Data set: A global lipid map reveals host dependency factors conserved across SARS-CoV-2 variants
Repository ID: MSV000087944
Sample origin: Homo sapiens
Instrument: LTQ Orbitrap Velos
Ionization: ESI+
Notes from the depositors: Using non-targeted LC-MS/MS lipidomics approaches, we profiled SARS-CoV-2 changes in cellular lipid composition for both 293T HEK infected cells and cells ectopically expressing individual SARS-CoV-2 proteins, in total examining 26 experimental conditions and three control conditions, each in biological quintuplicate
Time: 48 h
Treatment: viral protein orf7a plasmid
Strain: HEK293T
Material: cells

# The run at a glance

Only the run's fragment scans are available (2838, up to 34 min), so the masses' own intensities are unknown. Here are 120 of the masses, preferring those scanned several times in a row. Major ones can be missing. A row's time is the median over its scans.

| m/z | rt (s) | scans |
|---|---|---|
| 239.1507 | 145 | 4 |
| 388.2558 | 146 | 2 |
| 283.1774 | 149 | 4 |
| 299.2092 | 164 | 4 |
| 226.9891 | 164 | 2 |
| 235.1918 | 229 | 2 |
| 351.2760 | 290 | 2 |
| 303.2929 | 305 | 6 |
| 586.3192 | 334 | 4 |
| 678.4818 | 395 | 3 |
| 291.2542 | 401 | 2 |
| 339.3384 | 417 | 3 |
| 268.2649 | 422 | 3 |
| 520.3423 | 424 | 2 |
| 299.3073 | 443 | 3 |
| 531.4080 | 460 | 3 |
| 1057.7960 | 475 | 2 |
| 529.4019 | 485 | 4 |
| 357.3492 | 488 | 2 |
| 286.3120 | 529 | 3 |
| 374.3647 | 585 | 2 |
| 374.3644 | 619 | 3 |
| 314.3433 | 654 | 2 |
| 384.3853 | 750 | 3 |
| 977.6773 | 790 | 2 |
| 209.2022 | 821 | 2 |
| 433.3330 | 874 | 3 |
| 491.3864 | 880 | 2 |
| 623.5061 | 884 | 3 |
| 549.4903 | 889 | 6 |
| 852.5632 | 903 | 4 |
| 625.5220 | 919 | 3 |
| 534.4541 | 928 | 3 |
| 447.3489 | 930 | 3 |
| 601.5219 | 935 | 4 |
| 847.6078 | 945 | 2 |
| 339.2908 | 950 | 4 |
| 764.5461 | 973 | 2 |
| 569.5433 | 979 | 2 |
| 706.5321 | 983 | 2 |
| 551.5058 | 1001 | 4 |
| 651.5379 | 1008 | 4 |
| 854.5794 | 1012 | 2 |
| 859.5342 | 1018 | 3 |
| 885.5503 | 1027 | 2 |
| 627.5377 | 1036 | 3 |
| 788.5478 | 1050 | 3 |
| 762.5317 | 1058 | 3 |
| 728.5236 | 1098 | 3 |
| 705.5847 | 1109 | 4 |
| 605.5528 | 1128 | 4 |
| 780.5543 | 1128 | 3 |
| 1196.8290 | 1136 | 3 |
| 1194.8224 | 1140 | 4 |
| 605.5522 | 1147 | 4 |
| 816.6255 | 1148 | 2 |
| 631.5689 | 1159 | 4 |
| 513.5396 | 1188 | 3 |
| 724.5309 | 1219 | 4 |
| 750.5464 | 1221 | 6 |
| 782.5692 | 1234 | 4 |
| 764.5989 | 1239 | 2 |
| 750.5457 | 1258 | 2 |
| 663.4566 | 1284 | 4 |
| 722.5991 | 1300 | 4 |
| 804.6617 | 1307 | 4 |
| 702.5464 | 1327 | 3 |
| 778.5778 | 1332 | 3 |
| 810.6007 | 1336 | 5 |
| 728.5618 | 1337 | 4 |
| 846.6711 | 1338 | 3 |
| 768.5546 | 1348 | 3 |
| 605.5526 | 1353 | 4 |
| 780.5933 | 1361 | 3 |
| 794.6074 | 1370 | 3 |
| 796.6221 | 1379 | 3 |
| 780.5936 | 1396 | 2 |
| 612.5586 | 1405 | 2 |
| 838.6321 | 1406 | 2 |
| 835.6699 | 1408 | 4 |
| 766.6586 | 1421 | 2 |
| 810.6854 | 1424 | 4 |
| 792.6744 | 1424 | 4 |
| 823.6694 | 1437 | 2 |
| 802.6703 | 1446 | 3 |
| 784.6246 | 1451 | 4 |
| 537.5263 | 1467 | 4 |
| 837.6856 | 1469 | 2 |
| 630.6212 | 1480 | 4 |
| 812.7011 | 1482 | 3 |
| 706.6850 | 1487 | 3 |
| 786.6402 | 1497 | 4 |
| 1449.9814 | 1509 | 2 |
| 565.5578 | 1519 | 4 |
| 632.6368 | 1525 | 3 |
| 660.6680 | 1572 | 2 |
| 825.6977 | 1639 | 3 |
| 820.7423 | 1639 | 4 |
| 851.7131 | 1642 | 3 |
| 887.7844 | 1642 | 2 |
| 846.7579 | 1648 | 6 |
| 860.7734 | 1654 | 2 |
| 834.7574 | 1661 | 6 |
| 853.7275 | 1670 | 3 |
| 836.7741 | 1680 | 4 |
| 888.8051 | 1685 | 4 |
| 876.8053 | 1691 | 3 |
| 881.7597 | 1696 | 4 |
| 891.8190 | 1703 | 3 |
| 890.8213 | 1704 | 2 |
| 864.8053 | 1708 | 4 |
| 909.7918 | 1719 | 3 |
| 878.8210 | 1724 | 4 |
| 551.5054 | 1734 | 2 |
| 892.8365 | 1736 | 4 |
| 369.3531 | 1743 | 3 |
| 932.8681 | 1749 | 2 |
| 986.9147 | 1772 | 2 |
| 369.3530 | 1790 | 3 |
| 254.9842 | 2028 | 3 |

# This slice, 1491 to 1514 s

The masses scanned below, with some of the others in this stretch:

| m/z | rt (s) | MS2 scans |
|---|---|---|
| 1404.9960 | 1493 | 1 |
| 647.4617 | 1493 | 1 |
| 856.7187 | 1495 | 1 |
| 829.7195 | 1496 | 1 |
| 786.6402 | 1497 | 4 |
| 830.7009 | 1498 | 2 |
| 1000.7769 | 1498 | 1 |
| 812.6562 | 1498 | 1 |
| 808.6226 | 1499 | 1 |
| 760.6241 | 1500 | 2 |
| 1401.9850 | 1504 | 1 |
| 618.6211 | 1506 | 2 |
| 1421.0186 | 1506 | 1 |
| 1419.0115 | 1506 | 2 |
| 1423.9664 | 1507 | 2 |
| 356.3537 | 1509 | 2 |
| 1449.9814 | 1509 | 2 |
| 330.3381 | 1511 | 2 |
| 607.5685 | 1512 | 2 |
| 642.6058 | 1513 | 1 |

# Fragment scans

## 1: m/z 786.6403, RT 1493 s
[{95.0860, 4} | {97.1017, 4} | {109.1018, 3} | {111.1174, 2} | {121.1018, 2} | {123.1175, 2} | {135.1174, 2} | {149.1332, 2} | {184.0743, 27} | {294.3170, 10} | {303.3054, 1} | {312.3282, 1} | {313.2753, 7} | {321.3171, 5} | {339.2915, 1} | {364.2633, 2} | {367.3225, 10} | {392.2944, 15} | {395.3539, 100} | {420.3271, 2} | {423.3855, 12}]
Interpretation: A weak lead: PE O-40:2, C45H88NO7P, [M+H]+.
Annotated peaks: 97.1017 C7H13+; 184.0743 C5H15NO4P+; 294.3170 C20H40N+; 313.2753 C19H37O3+; 321.3171 C22H41O+; 367.3225 C23H43O3+; 392.2944 C20H43NO4P+; 395.3539 C25H47O3+; 423.3855 C27H51O3+

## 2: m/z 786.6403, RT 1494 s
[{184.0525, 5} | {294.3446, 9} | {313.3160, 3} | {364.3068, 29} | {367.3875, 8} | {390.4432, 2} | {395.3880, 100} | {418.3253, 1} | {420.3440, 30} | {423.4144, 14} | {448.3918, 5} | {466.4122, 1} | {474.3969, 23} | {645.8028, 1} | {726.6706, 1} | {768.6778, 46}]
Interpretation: The ion is C45H89NO7P+. This scan alone may not settle the call.

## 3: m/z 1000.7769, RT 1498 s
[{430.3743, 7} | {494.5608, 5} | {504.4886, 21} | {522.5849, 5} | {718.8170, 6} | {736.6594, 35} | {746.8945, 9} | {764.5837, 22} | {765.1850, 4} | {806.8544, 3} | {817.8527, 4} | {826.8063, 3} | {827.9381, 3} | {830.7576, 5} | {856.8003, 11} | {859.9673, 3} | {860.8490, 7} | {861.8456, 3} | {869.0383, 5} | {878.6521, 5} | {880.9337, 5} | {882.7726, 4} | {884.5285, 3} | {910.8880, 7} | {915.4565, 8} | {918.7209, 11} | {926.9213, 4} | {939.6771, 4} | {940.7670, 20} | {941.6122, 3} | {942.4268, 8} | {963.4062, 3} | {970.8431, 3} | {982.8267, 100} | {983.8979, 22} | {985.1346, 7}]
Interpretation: Ion formula probably C60H107NO8P+. This scan alone may not settle the call.

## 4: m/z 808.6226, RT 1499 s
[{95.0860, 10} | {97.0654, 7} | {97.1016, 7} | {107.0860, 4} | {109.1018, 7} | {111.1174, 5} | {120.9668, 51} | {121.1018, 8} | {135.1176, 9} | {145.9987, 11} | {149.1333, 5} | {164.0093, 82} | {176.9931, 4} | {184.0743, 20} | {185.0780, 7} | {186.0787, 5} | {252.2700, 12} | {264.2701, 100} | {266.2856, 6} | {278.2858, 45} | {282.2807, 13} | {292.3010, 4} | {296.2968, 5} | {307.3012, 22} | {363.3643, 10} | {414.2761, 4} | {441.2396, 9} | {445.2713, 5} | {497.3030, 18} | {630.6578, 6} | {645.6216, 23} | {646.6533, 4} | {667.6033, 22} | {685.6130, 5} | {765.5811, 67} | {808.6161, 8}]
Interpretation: Appears at about the same time as scan 1, and together they fit one molecule, C45H88NO7P, as [M+H]+ there and [M+Na]+ here. Without that clue: Ion formula probably C47H87NO7P+. This scan alone may not settle the call.
Annotated peaks: 95.0860 C7H11+; 97.0654 C6H9O+; 97.1016 C7H13+; 109.1018 C8H13+; 111.1174 C8H15+; 121.1018 C9H13+; 135.1176 C10H15+; 149.1333 C11H17+; 184.0743 C5H15NO4P+; 252.2700 C17H34N+; 264.2701 C18H34N+; 266.2856 C18H36N+; 278.2858 C19H36N+; 282.2807 C18H36NO+; 296.2968 C19H38NO+; 307.3012 C21H39O+; 363.3643 C25H47O+; 630.6578 C43H84NO+ (loss of C4H3O6P); 645.6216 C43H81O3+ (loss of C4H6NO4P); 646.6533 C43H84NO2+ (loss of C4H3O5P); 667.6033 C45H79O3+ (loss of C2H8NO4P); 765.5811 C45H82O7P+ (loss of C2H5N); 808.6161 precursor

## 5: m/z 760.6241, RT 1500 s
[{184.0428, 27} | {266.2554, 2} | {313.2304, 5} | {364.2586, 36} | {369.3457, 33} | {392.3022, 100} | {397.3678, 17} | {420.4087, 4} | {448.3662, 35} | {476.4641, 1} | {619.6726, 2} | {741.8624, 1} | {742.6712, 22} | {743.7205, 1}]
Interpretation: Ion formula probably C43H87NO7P+. This scan alone may not settle the call.

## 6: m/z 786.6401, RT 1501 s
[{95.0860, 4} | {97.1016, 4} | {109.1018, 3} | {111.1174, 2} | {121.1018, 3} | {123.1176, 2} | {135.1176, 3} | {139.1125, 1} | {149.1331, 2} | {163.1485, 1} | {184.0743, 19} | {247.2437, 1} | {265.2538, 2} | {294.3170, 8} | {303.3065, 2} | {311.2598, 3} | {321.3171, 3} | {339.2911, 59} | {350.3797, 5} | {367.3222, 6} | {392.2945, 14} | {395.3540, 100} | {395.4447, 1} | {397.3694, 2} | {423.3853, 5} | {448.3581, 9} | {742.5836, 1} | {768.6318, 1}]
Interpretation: A weak lead: PE O-40:2, C45H88NO7P, [M+H]+.
Annotated peaks: 95.0860 C7H11+; 184.0743 C5H15NO4P+; 294.3170 C20H40N+; 339.2911 C21H39O3+; 350.3797 C24H48N+; 367.3222 C23H43O3+; 392.2945 C20H43NO4P+; 395.3540 C25H47O3+; 423.3853 C27H51O3+; 448.3581 C24H51NO4P+

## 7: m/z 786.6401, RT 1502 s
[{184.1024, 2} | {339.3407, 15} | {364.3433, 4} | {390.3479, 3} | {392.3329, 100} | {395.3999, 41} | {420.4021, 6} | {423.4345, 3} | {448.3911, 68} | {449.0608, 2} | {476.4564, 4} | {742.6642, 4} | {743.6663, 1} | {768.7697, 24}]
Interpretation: The ion is C45H89NO7P+. This scan alone may not settle the call.

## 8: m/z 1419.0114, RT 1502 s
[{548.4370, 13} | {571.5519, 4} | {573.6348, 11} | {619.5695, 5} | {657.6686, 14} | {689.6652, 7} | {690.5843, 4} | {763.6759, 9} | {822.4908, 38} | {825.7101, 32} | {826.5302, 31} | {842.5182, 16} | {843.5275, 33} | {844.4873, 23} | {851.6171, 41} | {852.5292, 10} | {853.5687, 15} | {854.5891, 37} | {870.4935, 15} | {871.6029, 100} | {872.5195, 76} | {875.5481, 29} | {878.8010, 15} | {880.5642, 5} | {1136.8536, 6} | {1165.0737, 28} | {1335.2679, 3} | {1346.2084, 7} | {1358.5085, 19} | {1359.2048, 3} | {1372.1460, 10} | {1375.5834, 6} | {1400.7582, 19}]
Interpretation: Ion formula probably C77H146NO17P2+. Much of the strong signal is not assigned to this ion.

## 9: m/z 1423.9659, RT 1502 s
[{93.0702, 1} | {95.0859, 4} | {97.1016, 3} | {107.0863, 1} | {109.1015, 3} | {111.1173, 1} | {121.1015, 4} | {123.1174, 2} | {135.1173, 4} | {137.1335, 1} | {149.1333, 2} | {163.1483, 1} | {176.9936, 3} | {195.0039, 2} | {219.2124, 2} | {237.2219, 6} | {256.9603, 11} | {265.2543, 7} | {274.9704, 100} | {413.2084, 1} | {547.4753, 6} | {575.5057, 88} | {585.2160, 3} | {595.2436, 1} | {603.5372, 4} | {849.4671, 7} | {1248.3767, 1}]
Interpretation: A weak lead: CL 68:4, C77H142O17P2, [M+Na]+.
Annotated peaks: 95.0859 C7H11+; 135.1173 C10H15+; 237.2219 C16H29O+; 256.9603 C3H8NaO8P2+; 265.2543 C18H33O+; 274.9704 C3H10NaO9P2+

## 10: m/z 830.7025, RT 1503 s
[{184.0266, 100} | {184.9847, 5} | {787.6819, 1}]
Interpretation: Ion formula probably C48H97NO7P+. This scan alone may not settle the call.

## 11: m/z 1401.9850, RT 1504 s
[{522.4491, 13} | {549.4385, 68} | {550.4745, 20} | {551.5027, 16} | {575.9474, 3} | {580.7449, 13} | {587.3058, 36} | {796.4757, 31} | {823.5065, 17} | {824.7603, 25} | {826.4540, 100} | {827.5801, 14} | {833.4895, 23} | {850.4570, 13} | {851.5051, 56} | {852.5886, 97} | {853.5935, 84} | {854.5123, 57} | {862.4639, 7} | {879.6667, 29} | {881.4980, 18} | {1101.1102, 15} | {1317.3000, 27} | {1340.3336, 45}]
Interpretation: Comes out with scan 9, and together they fit one molecule, C77H142O17P2, as [M+Na]+ there and [M+H]+ here. So this ion is probably C77H143O17P2+.

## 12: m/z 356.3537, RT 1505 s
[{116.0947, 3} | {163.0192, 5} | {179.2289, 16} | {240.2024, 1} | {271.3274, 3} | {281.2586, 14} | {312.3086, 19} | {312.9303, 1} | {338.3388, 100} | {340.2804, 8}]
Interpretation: Ion formula probably C22H46NO2+.

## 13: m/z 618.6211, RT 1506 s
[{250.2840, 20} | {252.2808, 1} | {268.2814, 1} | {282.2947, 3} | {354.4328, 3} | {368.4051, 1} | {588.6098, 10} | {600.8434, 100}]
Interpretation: Likely inorganic or metal-containing ion.

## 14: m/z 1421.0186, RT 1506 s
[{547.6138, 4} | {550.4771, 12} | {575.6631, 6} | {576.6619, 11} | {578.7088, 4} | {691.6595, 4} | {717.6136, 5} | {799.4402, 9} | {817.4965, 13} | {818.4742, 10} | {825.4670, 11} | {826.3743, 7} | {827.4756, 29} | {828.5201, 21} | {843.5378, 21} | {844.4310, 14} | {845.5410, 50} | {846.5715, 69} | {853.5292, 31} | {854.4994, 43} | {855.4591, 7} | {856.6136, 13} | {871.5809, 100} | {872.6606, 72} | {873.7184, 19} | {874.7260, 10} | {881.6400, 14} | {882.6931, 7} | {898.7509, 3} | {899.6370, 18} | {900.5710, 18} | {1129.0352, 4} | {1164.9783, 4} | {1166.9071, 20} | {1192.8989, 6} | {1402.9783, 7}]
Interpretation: Ion formula probably C77H146NO17P2+. What was isolated is the M+2 isotope of that ion.

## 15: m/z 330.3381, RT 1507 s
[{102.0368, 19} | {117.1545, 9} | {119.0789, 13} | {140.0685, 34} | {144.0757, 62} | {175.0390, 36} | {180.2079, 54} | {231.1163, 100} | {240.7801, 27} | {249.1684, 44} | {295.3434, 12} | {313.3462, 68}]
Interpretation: Ion formula probably C20H44NO2+. Much of the strong signal is not assigned to this ion.

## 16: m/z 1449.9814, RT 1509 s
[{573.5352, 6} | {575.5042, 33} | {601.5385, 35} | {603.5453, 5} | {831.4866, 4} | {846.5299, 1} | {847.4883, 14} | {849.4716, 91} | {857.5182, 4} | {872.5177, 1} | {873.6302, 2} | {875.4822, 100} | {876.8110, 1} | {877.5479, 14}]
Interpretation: Ion formula probably C79H144NaO17P2+. Another ion of the same compound would help confirm this. Much of the strong signal is not assigned to this ion.

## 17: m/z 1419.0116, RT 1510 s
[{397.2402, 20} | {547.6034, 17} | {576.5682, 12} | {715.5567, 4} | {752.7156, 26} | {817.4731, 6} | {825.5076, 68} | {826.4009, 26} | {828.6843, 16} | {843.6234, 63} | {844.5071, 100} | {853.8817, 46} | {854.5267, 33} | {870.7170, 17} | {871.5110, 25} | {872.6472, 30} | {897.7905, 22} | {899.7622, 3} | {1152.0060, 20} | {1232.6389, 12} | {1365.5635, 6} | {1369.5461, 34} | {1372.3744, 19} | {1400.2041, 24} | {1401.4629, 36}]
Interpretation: Appears at about the same time as scan 9, and the two masses fit one molecule, C77H142O17P2, as [M+Na]+ there and [M+NH4]+ here. So this ion is probably C77H146NO17P2+.

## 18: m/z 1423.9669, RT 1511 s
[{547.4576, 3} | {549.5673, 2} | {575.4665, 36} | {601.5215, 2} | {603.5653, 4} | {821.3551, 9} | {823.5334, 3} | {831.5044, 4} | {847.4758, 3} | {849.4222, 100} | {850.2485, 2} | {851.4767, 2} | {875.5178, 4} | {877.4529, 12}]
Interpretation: Ion formula probably C77H142NaO17P2+. Another ion of the same compound would help confirm this. Much of the strong signal is not assigned to this ion.

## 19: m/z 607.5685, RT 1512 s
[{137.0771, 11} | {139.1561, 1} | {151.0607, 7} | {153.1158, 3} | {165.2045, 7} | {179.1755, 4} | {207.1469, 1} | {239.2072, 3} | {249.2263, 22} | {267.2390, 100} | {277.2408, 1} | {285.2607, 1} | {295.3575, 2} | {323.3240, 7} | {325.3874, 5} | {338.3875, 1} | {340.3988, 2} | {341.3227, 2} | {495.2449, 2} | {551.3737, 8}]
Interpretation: The ion is C39H75O4+. This scan alone may not settle the call. Much of the strong signal is not assigned to this ion.

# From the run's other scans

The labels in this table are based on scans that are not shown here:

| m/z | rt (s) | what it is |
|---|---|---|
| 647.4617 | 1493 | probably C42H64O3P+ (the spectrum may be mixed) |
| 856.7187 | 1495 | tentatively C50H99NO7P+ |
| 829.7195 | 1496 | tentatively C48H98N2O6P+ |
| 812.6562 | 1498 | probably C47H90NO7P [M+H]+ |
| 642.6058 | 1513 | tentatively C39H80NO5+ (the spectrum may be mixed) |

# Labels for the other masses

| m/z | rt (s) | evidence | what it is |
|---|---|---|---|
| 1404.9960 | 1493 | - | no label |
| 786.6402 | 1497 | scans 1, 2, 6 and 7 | tentatively PE O-40:2, C45H88NO7P [M+H]+ |
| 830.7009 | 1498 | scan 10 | tentatively C48H97NO7P+ |
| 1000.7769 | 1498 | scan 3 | tentatively C60H107NO8P+ |
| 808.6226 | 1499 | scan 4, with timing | tentatively C47H87NO7P+, though it may just be [M+Na]+ of the molecule that gives 786.6402 (tentatively PE O-40:2) |
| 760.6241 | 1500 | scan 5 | tentatively C43H87NO7P+ |
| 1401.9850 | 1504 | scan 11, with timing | probably [M+H]+ of the molecule that gives 1423.9664 (tentatively CL 68:4) |
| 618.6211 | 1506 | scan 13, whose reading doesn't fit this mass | no label |
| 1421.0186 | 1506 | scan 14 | perhaps an isotope peak of C77H146NO17P2+ |
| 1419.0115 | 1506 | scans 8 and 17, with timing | probably [M+NH4]+ of the molecule that gives 1423.9664 (tentatively CL 68:4) |
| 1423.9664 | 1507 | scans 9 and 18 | tentatively CL 68:4, C77H142O17P2 [M+Na]+ |
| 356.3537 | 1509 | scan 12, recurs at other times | tentatively C22H46NO2+ (perhaps background, or a peak's tail) |
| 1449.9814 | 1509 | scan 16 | tentatively C79H144NaO17P2+ (the spectrum may be mixed) |
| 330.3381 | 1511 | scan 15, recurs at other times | tentatively C20H44NO2+ (the spectrum may be mixed) (perhaps background, or a peak's tail) |
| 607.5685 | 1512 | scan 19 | probably C39H75O4+ (the spectrum may be mixed) |

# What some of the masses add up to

- At 1507 s, 3 masses probably come from one molecule, tentatively CL 68:4 (C77H142O17P2): 1423.9664 [M+Na]+, 1401.9850 [M+H]+ and 1419.0115 [M+NH4]+.